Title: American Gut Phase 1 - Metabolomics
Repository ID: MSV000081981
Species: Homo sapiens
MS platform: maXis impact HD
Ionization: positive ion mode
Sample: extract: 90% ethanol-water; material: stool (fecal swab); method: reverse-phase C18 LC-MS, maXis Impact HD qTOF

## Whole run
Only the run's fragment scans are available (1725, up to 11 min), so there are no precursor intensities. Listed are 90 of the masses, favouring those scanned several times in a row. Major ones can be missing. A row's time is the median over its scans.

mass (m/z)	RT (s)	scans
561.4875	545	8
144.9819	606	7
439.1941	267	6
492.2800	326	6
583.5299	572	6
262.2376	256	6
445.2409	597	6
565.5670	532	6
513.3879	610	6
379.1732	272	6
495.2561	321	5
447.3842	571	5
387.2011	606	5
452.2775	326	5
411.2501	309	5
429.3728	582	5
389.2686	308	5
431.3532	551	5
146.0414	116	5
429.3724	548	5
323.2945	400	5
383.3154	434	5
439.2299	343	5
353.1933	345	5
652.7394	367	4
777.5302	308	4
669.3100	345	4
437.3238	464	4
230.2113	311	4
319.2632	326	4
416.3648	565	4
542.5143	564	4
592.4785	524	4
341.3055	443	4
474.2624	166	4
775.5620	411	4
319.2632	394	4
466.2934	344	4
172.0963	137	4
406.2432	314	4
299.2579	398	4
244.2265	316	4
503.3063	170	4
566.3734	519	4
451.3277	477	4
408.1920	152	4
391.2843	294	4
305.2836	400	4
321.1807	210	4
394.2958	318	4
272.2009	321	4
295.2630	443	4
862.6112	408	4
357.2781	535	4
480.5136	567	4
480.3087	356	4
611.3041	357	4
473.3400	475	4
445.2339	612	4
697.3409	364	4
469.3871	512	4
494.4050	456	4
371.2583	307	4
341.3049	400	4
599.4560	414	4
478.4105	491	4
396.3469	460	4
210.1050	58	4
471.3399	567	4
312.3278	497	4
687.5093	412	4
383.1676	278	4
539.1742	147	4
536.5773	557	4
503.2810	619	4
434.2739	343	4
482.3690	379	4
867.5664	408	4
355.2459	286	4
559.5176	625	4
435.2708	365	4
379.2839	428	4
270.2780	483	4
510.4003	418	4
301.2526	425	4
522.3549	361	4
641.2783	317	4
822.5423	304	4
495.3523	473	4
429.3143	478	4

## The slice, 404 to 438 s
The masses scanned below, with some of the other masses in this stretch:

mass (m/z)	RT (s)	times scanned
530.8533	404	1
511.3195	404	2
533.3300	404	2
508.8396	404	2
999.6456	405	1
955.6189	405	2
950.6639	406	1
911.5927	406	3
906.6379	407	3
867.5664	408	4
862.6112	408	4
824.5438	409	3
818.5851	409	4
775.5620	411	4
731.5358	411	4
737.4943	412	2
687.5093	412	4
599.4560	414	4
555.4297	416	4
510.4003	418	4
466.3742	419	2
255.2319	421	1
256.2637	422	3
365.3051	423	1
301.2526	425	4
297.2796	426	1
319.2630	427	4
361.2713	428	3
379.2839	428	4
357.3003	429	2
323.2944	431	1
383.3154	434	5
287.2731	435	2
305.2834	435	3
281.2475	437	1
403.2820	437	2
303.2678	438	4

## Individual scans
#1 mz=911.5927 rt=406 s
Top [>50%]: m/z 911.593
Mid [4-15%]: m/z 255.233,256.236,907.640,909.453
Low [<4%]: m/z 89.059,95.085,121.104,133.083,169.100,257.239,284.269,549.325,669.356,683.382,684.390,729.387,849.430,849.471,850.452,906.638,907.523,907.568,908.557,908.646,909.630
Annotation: Best ion formula, uncertain: C44H88NaO17+.

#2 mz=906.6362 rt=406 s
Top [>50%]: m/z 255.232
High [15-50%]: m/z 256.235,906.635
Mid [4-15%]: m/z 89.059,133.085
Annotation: Likely CCCCCCCCCCCCCC(=O)OCCOCCOCCOCCOCCOCCOCCOCCOCCOCCOCCOCCOCCOCCOCCO or a close isomer (C44H88O17, [M+NH4]+). (p = 0.78). Likely class: Fatty Acyls.
Peak assignments: m/z 89.059 C4H9O2+; m/z 133.085 C6H13O3+; m/z 255.232 C16H31O2+; m/z 906.635 precursor

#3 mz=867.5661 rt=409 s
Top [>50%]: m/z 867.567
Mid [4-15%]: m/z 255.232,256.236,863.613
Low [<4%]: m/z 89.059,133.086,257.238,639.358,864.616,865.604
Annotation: Best ion formula, uncertain: C42H84NaO16+. Another ion of the same compound would help confirm this.

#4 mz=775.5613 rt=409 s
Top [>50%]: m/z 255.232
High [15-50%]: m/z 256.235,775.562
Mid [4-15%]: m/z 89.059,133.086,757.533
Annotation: Best ion formula, uncertain: C39H81O14+. The selected precursor is its M+2 isotope peak. (p = 0.67)

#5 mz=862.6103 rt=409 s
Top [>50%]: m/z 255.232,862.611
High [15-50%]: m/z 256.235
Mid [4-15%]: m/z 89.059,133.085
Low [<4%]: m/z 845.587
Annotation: Likely CCCCCCCCCCCCCC(=O)OCCOCCOCCOCCOCCOCCOCCOCCOCCOCCOCCOCCOCCOCCO or a close isomer (C42H84O16, [M+NH4]+). (p = 0.78). Likely class: Fatty Acyls.
Peak assignments: m/z 89.059 C4H9O2+; m/z 133.085 C6H13O3+; m/z 255.232 C16H31O2+; m/z 862.611 precursor

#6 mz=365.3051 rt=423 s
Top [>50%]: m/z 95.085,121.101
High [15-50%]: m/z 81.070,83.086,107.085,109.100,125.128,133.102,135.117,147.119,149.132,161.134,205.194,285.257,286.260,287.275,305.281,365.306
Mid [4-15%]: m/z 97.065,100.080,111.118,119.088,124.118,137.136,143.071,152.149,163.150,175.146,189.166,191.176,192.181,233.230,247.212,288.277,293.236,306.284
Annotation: Ion formula C23H41O3+; adduct and structure open. (p = 1.00).
Peak assignments: m/z 81.070 C6H9+; m/z 83.086 C6H11+; m/z 95.085 C7H11+; m/z 97.065 C6H9O+; m/z 107.085 C8H11+; m/z 109.100 C8H13+; m/z 121.101 C9H13+; m/z 135.117 C10H15+; m/z 149.132 C11H17+; m/z 205.194 C15H25+; m/z 285.257 C21H33+; m/z 365.306 precursor

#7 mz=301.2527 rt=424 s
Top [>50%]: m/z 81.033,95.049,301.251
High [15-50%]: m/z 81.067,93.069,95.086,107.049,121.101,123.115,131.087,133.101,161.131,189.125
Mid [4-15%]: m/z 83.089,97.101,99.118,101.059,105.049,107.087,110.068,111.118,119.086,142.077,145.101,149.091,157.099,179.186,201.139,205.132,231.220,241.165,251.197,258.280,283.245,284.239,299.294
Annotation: Ion formula C21H33O+; adduct and structure open. (p = 0.98).
Peak assignments: m/z 81.033 C5H5O+; m/z 93.069 C7H9+; m/z 95.049 C6H7O+; m/z 95.086 C7H11+; m/z 97.101 C7H13+; m/z 107.049 C7H7O+; m/z 119.086 C9H11+; m/z 121.101 C9H13+; m/z 133.101 C10H13+; m/z 142.077 C11H10+•; m/z 145.101 C11H13+; m/z 301.251 precursor
Candidates for C21H32O [M+H]+, with the chance of each: Allylestrenol, C=CCC1(O)CCC2C3CCC4=CCCCC4C3CCC21C (26%); CC=C1CCC2C3CC=C4CC(O)CCC4(C)C3CCC12C (5%); CC12CCC(O)CC1=CCC1C2CCC2(C)C1CCC21CC1 (5%); something else (64%)

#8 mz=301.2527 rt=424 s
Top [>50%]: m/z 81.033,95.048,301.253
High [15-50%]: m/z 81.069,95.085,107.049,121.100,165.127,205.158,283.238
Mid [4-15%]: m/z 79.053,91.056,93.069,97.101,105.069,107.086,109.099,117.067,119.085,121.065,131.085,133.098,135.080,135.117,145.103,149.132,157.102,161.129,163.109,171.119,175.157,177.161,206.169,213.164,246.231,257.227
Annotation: Ion formula C21H33O+; adduct and structure open. (p = 0.99).
Peak assignments: m/z 81.033 C5H5O+; m/z 81.069 C6H9+; m/z 93.069 C7H9+; m/z 95.048 C6H7O+; m/z 95.085 C7H11+; m/z 97.101 C7H13+; m/z 105.069 C8H9+; m/z 107.049 C7H7O+; m/z 107.086 C8H11+; m/z 119.085 C9H11+; m/z 121.065 C8H9O+; m/z 121.100 C9H13+; m/z 131.085 C10H11+; m/z 135.080 C9H11O+; m/z 135.117 C10H15+; m/z 149.132 C11H17+; m/z 157.102 C12H13+; m/z 165.127 C11H17O+; m/z 205.158 C14H21O+ loss of C7H12; m/z 213.164 C16H21+ loss of C5H12O; m/z 257.227 C19H29+ loss of C2H4O; m/z 301.253 precursor

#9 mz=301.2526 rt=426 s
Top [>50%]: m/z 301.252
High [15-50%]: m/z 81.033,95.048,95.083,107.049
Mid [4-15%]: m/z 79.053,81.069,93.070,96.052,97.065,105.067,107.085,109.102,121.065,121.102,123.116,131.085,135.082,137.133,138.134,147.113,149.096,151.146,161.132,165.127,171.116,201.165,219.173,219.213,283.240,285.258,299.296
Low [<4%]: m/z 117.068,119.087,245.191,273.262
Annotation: Ion formula C21H33O+; adduct and structure open. (p = 0.99).
Peak assignments: m/z 79.053 C6H7+; m/z 81.033 C5H5O+; m/z 81.069 C6H9+; m/z 93.070 C7H9+; m/z 95.048 C6H7O+; m/z 97.065 C6H9O+; m/z 107.049 C7H7O+; m/z 107.085 C8H11+; m/z 109.102 C8H13+; m/z 121.065 C8H9O+; m/z 121.102 C9H13+; m/z 123.116 C9H15+; m/z 131.085 C10H11+; m/z 149.096 C10H13O+; m/z 161.132 C12H17+; m/z 165.127 C11H17O+; m/z 171.116 C13H15+; m/z 219.173 C15H23O+ loss of C6H10; m/z 245.191 C17H25O+ loss of C4H8; m/z 301.252 precursor

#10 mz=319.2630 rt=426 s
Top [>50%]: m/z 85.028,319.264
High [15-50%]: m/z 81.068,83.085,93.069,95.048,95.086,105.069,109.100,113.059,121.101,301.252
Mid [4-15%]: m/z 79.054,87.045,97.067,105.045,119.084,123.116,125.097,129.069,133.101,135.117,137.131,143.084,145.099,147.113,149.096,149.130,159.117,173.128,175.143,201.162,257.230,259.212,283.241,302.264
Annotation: Ion formula C21H35O2+; adduct and structure open. (p = 1.00).
Peak assignments: m/z 79.054 C6H7+; m/z 83.085 C6H11+; m/z 85.028 C4H5O2+; m/z 93.069 C7H9+; m/z 95.048 C6H7O+; m/z 95.086 C7H11+; m/z 105.069 C8H9+; m/z 109.100 C8H13+; m/z 113.059 C6H9O2+; m/z 121.101 C9H13+; m/z 123.116 C9H15+; m/z 129.069 C10H9+; m/z 133.101 C10H13+; m/z 135.117 C10H15+; m/z 149.096 C10H13O+; m/z 159.117 C12H15+; m/z 283.241 C21H31+ loss of 2 H2O; m/z 301.252 C21H33O+ loss of H2O; m/z 319.264 precursor

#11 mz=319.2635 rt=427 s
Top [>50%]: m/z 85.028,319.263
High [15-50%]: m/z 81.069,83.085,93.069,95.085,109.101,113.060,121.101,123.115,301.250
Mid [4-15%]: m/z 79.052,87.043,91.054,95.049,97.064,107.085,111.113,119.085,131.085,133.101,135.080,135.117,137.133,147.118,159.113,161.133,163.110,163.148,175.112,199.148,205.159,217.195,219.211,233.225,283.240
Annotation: Ion formula C21H35O2+; adduct and structure open. (p = 1.00).
Peak assignments: m/z 81.069 C6H9+; m/z 83.085 C6H11+; m/z 85.028 C4H5O2+; m/z 87.043 C4H7O2+; m/z 91.054 C7H7+; m/z 93.069 C7H9+; m/z 95.049 C6H7O+; m/z 95.085 C7H11+; m/z 97.064 C6H9O+; m/z 107.085 C8H11+; m/z 109.101 C8H13+; m/z 113.060 C6H9O2+; m/z 119.085 C9H11+; m/z 121.101 C9H13+; m/z 131.085 C10H11+; m/z 133.101 C10H13+; m/z 135.080 C9H11O+; m/z 135.117 C10H15+; m/z 137.133 C10H17+; m/z 161.133 C12H17+; m/z 163.110 C11H15O+; m/z 163.148 C12H19+; m/z 175.112 C12H15O+; m/z 205.159 C14H21O+; m/z 217.195 C16H25+; m/z 219.211 C16H27+; m/z 233.225 C17H29+ loss of C4H6O2; m/z 283.240 C21H31+ loss of 2 H2O; m/z 301.250 C21H33O+ loss of H2O; m/z 319.263 precursor

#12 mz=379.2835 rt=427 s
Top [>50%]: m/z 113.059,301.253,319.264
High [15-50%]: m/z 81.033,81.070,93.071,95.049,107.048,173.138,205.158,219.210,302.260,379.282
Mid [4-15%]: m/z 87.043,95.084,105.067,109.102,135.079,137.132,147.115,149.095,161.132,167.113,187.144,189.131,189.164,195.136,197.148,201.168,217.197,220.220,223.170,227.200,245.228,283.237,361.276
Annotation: Ion formula C23H39O4+; adduct and structure open. (p = 1.00).
Peak assignments: m/z 81.033 C5H5O+; m/z 81.070 C6H9+; m/z 95.049 C6H7O+; m/z 107.048 C7H7O+; m/z 109.102 C8H13+; m/z 113.059 C6H9O2+; m/z 135.079 C9H11O+; m/z 137.132 C10H17+; m/z 149.095 C10H13O+; m/z 161.132 C12H17+; m/z 189.164 C14H21+; m/z 205.158 C14H21O+; m/z 219.210 C16H27+; m/z 223.170 C14H23O2+; m/z 227.200 C14H27O2+; m/z 301.253 C21H33O+ loss of C2H6O3; m/z 302.260 C21H34O+•; m/z 319.264 C21H35O2+ loss of C2H4O2; m/z 379.282 precursor

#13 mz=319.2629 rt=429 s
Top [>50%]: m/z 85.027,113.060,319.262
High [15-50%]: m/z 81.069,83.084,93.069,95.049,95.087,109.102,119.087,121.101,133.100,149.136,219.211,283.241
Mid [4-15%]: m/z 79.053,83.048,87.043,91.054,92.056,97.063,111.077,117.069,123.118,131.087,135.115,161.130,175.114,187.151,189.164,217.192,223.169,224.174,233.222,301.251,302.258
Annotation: Ion formula C21H35O2+; adduct and structure open. (p = 1.00).
Peak assignments: m/z 79.053 C6H7+; m/z 81.069 C6H9+; m/z 83.048 C5H7O+; m/z 85.027 C4H5O2+; m/z 91.054 C7H7+; m/z 95.049 C6H7O+; m/z 113.060 C6H9O2+; m/z 117.069 C9H9+; m/z 121.101 C9H13+; m/z 133.100 C10H13+; m/z 189.164 C14H21+; m/z 219.211 C16H27+; m/z 223.169 C14H23O2+ loss of C7H12; m/z 283.241 C21H31+ loss of 2 H2O; m/z 301.251 C21H33O+ loss of H2O; m/z 302.258 C21H34O+•; m/z 319.262 precursor
Candidates for C21H34O2 [M+H]+, with the chance of each: 3alpha-hydroxy-5alpha-pregnan-20-one, CC(=O)C1CCC2C3CCC4CC(O)CCC4(C)C3CCC12C (32%); CC12CCCCC1CCC1C2CCC2(C)C1CCC2(O)C1CO1 (5%); something else (63%)

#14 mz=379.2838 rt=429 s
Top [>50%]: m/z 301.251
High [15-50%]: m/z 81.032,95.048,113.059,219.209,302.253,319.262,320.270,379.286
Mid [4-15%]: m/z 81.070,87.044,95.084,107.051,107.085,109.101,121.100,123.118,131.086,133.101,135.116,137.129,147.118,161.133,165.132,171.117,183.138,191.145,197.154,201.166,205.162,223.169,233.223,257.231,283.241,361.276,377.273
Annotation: Ion formula C23H39O4+; adduct and structure open. (p = 1.00).
Peak assignments: m/z 81.032 C5H5O+; m/z 81.070 C6H9+; m/z 87.044 C4H7O2+; m/z 95.048 C6H7O+; m/z 107.085 C8H11+; m/z 109.101 C8H13+; m/z 113.059 C6H9O2+; m/z 121.100 C9H13+; m/z 131.086 C10H11+; m/z 133.101 C10H13+; m/z 135.116 C10H15+; m/z 171.117 C13H15+; m/z 183.138 C11H19O2+; m/z 197.154 C12H21O2+; m/z 219.209 C16H27+; m/z 223.169 C14H23O2+; m/z 283.241 C21H31+; m/z 301.251 C21H33O+ loss of C2H6O3; m/z 319.262 C21H35O2+ loss of C2H4O2; m/z 320.270 C21H36O2+•; m/z 379.286 precursor

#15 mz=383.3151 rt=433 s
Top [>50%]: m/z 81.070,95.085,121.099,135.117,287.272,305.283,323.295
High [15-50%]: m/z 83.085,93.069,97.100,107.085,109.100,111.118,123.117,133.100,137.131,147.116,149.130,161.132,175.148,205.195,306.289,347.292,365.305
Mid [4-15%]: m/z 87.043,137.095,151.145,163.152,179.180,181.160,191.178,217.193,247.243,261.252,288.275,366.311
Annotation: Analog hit: Avocadene 1-acetate | C=CCCCCCCCCCCCC(O)CC(O)COC(C)=O | [M+H]+ | delta +54.0470 | +C4H6. Ion C23H43O4+, neutral C23H42O4. The link is tentative.
Peak assignments: m/z 81.070 C6H9+; m/z 83.085 C6H11+; m/z 87.043 C4H7O2+; m/z 93.069 C7H9+; m/z 95.085 C7H11+; m/z 97.100 C7H13+; m/z 107.085 C8H11+; m/z 109.100 C8H13+; m/z 111.118 C8H15+; m/z 123.117 C9H15+; m/z 135.117 C10H15+; m/z 147.116 C11H15+; m/z 161.132 C12H17+; m/z 175.148 C13H19+; m/z 205.195 C15H25+; m/z 287.272 C21H35+; m/z 305.283 C21H37O+ loss of C2H6O3; m/z 323.295 C21H39O2+ loss of C2H4O2; m/z 347.292 C23H39O2+ loss of 2 H2O; m/z 365.305 C23H41O3+ loss of H2O

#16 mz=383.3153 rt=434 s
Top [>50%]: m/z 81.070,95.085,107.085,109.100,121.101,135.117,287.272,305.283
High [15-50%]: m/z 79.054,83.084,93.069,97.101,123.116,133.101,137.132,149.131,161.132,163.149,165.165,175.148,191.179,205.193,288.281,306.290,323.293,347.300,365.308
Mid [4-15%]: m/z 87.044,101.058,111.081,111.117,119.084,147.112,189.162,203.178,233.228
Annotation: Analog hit: Avocadene 2-acetate | C=CCCCCCCCCCCCC(O)CC(CO)OC(C)=O | [M+H]+ | delta +54.0470 | +C4H6. Formula C23H42O4, [M+H]+. The formula is firmer than the structure.
Peak assignments: m/z 79.054 C6H7+; m/z 81.070 C6H9+; m/z 87.044 C4H7O2+; m/z 93.069 C7H9+; m/z 95.085 C7H11+; m/z 97.101 C7H13+; m/z 107.085 C8H11+; m/z 109.100 C8H13+; m/z 111.081 C7H11O+; m/z 111.117 C8H15+; m/z 121.101 C9H13+; m/z 123.116 C9H15+; m/z 133.101 C10H13+; m/z 135.117 C10H15+; m/z 137.132 C10H17+; m/z 149.131 C11H17+; m/z 161.132 C12H17+; m/z 175.148 C13H19+; m/z 189.162 C14H21+; m/z 191.179 C14H23+; m/z 203.178 C15H23+; m/z 205.193 C15H25+; m/z 287.272 C21H35+; m/z 288.281 C21H36+•; m/z 305.283 C21H37O+ loss of C2H6O3; m/z 323.293 C21H39O2+ loss of C2H4O2

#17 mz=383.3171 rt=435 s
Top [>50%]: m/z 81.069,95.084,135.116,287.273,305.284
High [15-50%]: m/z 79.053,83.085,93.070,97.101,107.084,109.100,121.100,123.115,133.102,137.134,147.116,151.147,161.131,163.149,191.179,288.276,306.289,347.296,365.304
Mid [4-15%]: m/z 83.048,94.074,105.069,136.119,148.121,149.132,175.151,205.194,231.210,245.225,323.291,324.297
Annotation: Ion C23H43O4+, likely [M+H]+ of C23H42O4; structure open. (p = 0.93). Likely class: Fatty Acyls.
Peak assignments: m/z 81.069 C6H9+; m/z 83.085 C6H11+; m/z 93.070 C7H9+; m/z 97.101 C7H13+; m/z 105.069 C8H9+; m/z 107.084 C8H11+; m/z 109.100 C8H13+; m/z 135.116 C10H15+; m/z 147.116 C11H15+; m/z 149.132 C11H17+; m/z 151.147 C11H19+; m/z 161.131 C12H17+; m/z 191.179 C14H23+; m/z 205.194 C15H25+; m/z 287.273 C21H35+; m/z 305.284 C21H37O+ loss of C2H6O3; m/z 365.304 C23H41O3+ loss of H2O
Candidates for C23H42O4 [M+H]+, with the chance of each: 2,4-dihydroxyhenicosa-12,15-dienyl acetate, CCCCCC=CCC=CCCCCCCCC(O)CC(O)COC(C)=O (37%); something else (63%)

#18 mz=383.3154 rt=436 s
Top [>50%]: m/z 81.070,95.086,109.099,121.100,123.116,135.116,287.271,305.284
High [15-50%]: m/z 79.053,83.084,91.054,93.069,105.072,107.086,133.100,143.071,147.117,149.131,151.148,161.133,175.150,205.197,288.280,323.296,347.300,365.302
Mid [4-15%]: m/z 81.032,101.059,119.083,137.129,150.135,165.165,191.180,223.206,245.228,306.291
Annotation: Ion C23H43O4+, likely [M+H]+ of C23H42O4; structure open. (p = 0.92). Likely class: Fatty Acyls.
Peak assignments: m/z 81.032 C5H5O+; m/z 81.070 C6H9+; m/z 91.054 C7H7+; m/z 95.086 C7H11+; m/z 101.059 C5H9O2+; m/z 107.086 C8H11+; m/z 123.116 C9H15+; m/z 135.116 C10H15+; m/z 143.071 C7H11O3+; m/z 147.117 C11H15+; m/z 151.148 C11H19+; m/z 161.133 C12H17+; m/z 191.180 C14H23+; m/z 223.206 C15H27O+; m/z 288.280 C21H36+•; m/z 305.284 C21H37O+ loss of C2H6O3; m/z 323.296 C21H39O2+ loss of C2H4O2
Candidates for C23H42O4 [M+H]+, with the chance of each: 2,4-dihydroxyhenicosa-12,15-dienyl acetate, CCCCCC=CCC=CCCCCCCCC(O)CC(O)COC(C)=O (37%); something else (63%)

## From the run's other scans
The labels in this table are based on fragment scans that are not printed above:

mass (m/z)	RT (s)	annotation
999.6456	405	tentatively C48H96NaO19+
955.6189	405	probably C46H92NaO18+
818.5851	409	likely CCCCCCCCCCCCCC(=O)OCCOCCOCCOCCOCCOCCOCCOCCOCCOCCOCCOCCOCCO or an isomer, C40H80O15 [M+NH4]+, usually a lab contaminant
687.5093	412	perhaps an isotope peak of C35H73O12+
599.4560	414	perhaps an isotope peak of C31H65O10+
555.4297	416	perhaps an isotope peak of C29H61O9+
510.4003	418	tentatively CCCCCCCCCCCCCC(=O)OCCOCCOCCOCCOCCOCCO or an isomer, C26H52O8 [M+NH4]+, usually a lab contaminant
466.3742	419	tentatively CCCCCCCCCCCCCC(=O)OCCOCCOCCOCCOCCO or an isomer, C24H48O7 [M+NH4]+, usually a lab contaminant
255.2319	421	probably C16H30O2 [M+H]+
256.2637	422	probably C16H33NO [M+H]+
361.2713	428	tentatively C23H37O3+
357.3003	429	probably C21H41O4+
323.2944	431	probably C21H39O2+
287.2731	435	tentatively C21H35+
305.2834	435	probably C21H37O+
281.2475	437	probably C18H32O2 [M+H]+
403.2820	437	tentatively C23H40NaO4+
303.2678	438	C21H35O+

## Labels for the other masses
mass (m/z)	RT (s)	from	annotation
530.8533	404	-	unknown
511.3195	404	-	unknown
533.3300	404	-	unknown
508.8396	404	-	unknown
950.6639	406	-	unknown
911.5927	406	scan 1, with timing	probably [M+Na]+ of the molecule that gives 906.6379 (C44H88O17), usually a lab contaminant
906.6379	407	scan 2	likely CCCCCCCCCCCCCC(=O)OCCOCCOCCOCCOCCOCCOCCOCCOCCOCCOCCOCCOCCOCCOCCO or an isomer, C44H88O17 [M+NH4]+, usually a lab contaminant
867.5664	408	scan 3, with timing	probably [M+Na]+ of the molecule that gives 862.6112 (C42H84O16), usually a lab contaminant
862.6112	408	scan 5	likely CCCCCCCCCCCCCC(=O)OCCOCCOCCOCCOCCOCCOCCOCCOCCOCCOCCOCCOCCOCCO or an isomer, C42H84O16 [M+NH4]+, usually a lab contaminant
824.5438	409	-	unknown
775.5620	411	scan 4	perhaps an isotope peak of C39H81O14+
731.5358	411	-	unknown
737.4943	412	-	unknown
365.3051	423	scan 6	C23H41O3+
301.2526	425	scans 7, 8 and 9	C21H33O+
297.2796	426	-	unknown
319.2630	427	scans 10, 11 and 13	C21H35O2+
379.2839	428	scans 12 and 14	C23H39O4+
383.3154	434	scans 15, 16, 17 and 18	probably C23H42O4 [M+H]+

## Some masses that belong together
- At 407 s, 2 masses probably come from one molecule, likely CCCCCCCCCCCCCC(=O)OCCOCCOCCOCCOCCOCCOCCOCCOCCOCCOCCOCCOCCOCCOCCO or an isomer (C44H88O17), usually a lab contaminant: 906.6379 [M+NH4]+ and 911.5927 [M+Na]+.
- At 408 s, 2 masses probably come from one molecule, likely CCCCCCCCCCCCCC(=O)OCCOCCOCCOCCOCCOCCOCCOCCOCCOCCOCCOCCOCCOCCO or an isomer (C42H84O16), usually a lab contaminant: 862.6112 [M+NH4]+ and 867.5664 [M+Na]+.